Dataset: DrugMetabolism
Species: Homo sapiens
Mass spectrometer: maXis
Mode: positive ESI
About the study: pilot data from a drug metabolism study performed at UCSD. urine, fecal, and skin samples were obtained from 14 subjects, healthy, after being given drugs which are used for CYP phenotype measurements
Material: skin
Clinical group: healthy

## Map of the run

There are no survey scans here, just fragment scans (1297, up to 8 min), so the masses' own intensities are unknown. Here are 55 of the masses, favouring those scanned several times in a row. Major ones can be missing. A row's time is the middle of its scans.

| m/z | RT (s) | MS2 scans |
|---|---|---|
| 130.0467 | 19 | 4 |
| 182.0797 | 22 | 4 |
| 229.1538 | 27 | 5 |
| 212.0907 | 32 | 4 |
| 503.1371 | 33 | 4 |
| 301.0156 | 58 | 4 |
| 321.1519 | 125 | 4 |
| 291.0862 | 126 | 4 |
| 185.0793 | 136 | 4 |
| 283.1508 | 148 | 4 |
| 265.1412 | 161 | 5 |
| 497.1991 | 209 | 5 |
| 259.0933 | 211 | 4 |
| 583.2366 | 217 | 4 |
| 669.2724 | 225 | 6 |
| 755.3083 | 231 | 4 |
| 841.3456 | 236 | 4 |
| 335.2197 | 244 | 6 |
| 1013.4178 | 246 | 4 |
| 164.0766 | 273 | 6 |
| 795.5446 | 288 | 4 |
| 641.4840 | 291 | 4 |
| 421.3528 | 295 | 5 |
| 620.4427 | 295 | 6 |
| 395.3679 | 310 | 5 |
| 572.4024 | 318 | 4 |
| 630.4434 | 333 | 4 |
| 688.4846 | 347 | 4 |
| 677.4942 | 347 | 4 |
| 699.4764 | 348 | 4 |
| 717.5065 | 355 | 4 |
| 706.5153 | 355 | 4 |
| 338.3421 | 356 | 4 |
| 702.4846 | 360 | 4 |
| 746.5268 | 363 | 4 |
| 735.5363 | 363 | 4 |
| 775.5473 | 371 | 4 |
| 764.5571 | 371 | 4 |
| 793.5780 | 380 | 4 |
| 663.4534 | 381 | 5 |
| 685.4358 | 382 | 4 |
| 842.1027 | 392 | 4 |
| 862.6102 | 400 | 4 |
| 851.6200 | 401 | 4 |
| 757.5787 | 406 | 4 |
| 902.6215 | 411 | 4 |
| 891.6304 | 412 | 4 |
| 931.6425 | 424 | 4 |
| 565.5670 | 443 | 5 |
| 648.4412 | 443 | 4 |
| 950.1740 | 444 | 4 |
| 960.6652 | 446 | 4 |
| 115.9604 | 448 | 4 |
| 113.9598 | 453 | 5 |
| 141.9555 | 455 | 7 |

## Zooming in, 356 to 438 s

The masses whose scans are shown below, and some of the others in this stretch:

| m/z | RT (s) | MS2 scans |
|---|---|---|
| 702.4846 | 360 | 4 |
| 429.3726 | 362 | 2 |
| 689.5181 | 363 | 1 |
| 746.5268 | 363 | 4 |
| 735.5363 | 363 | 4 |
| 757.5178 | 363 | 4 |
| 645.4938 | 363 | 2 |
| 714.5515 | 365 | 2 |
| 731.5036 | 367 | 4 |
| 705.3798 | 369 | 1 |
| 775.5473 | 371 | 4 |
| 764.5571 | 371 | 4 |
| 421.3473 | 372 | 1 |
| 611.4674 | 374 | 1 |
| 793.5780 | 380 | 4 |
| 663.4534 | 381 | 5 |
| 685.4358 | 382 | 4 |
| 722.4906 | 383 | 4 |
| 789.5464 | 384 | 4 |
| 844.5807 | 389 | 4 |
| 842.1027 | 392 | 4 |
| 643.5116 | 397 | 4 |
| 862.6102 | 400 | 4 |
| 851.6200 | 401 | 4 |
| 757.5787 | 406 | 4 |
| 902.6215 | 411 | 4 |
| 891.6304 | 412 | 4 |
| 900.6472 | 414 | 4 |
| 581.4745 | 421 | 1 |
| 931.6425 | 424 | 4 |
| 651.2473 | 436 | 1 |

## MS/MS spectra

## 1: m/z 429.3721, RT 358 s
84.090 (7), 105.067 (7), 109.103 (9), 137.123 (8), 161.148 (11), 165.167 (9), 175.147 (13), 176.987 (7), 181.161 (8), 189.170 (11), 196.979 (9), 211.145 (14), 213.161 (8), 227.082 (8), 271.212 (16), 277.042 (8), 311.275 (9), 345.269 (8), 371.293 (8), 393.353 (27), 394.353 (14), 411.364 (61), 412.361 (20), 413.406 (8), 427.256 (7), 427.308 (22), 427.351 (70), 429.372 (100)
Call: Fragments: 411.364 C29H47O+, 393.353 C29H45+, 175.147 C13H19+. Composition C29H49O2+; not identified further.

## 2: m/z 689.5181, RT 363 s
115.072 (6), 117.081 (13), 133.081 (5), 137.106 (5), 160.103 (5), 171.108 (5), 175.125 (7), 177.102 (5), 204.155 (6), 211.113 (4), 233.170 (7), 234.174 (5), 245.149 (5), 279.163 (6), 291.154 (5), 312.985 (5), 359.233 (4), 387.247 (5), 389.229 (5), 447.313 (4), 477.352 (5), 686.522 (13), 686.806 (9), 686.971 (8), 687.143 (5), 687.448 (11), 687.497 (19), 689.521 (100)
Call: Best ion formula, uncertain: C36H74NaO10+. This ion alone may not settle the call.

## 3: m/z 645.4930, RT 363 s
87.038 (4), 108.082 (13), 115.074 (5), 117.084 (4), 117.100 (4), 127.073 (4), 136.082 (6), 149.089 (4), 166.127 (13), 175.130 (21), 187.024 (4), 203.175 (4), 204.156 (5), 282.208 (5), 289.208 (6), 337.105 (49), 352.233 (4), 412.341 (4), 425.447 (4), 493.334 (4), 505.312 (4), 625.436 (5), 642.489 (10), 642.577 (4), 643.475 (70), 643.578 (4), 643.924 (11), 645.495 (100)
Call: Best ion formula, uncertain: C34H70NaO9+. This ion alone may not settle the call.

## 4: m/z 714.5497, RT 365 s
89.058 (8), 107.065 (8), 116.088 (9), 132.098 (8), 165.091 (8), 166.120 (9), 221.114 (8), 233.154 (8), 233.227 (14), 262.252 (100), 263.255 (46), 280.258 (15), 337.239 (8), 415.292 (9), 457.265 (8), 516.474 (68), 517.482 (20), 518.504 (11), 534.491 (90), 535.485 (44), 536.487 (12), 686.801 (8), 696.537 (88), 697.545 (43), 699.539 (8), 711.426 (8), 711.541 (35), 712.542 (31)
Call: Neutral losses: H2O to 696.537. Peaks explained: 534.491 C34H64NO3+, 262.252 C18H32N+. A weak lead: HexCer 34:2;O3, C40H75NO9, [M+H]+. Confidence 0.57.

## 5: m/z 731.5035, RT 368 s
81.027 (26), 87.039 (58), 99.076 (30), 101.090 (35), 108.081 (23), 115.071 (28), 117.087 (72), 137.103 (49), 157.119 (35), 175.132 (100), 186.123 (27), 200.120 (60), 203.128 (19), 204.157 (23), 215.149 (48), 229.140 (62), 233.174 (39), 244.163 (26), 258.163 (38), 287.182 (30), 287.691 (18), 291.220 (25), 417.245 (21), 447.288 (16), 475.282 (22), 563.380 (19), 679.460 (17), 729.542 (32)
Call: Best ion formula, uncertain: C41H73NaO7P+. This ion alone may not settle the call.

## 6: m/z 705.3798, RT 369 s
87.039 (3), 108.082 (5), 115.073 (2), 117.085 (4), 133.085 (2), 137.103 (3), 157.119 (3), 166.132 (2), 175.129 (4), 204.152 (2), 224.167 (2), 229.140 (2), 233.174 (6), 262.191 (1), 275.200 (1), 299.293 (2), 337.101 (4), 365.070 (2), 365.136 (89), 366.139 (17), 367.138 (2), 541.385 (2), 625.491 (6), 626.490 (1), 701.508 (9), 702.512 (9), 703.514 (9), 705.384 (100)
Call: C43H50FN4O4+ fits the precursor's mass; [M+H]+ of C43H49FN4O4. Structure not assigned.

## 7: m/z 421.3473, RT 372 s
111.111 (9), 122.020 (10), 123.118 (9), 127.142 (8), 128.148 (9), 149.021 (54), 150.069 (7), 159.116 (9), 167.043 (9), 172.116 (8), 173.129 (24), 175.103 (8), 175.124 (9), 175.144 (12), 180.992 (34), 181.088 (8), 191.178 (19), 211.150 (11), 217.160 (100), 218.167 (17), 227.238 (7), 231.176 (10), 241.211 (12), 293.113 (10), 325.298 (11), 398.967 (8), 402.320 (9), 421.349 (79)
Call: Best ion formula, uncertain: C30H45O+. A better scan would help confirm this.

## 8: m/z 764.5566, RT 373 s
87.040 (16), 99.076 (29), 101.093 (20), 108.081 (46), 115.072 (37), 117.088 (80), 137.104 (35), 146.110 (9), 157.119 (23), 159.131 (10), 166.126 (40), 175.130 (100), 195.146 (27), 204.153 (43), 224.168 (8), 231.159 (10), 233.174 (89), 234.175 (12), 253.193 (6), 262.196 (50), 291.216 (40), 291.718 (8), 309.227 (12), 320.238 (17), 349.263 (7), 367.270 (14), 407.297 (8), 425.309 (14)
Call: Best ion formula, uncertain: C42H79NNaO9+. This ion alone may not settle the call.

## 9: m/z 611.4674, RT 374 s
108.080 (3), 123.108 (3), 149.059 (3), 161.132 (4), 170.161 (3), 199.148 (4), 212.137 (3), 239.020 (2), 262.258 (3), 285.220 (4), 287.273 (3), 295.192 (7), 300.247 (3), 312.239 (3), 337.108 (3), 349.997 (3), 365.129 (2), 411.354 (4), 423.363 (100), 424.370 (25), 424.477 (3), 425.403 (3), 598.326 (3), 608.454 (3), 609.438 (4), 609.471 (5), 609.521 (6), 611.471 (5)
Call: Likely formula C39H62O5 ([M+H]+, ion C39H63O5+). A better scan would help confirm this. Confidence 0.81.

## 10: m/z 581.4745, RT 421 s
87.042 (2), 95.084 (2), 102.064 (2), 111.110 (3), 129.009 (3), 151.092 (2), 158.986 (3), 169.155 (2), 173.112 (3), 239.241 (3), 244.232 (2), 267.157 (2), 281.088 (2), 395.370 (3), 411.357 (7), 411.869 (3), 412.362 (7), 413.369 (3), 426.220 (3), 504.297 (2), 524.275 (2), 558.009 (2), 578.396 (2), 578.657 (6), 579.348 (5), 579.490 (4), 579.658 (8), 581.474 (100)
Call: By mass alone: 102.064 C3H8N3O+, 87.042 C4H7O2+.

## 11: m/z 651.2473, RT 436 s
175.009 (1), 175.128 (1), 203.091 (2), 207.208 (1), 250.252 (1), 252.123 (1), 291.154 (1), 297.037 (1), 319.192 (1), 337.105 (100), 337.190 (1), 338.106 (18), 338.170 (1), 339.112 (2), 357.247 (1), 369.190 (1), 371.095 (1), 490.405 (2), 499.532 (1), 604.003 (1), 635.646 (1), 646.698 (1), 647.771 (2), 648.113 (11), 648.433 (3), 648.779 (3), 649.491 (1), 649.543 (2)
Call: Ranked ion formulas (unconfirmed): C28H43O17+ 0.24.

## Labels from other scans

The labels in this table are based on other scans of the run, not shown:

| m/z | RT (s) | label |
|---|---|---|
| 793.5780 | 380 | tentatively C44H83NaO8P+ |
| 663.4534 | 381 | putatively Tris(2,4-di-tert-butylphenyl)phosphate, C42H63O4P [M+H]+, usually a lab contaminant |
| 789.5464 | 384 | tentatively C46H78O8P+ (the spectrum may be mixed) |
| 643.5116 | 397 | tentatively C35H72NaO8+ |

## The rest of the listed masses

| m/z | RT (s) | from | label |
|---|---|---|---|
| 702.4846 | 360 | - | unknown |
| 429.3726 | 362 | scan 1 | probably C29H49O2+ |
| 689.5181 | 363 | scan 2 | tentatively C36H74NaO10+ |
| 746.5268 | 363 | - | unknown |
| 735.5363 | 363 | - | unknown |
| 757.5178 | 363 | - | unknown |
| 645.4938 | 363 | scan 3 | tentatively C34H70NaO9+ |
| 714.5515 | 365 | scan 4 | tentatively HexCer 34:2;O3, C40H75NO9 [M+H]+ |
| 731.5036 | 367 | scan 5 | tentatively C41H73NaO7P+ |
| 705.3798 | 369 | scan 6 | probably C43H49FN4O4 [M+H]+ |
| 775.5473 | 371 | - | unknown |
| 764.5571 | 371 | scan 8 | tentatively C42H79NNaO9+ |
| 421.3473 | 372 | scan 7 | tentatively C30H45O+ |
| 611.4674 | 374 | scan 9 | probably C39H62O5 [M+H]+ |
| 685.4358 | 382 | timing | probably [M+Na]+ of the molecule that gives 663.4534 (putatively Tris(2,4-di-tert-butylphenyl)phosphate), usually a lab contaminant |
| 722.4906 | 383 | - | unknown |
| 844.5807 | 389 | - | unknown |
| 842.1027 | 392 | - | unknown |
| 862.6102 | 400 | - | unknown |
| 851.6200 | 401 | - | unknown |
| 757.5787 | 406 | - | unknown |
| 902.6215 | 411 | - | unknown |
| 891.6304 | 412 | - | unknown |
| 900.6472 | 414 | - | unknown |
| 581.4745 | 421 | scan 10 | unknown |
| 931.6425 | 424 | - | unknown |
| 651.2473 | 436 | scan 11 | unknown |

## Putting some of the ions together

- At 381 s, 2 masses probably come from one molecule, putatively Tris(2,4-di-tert-butylphenyl)phosphate (C42H63O4P), usually a lab contaminant: 663.4534 [M+H]+ and 685.4358 [M+Na]+.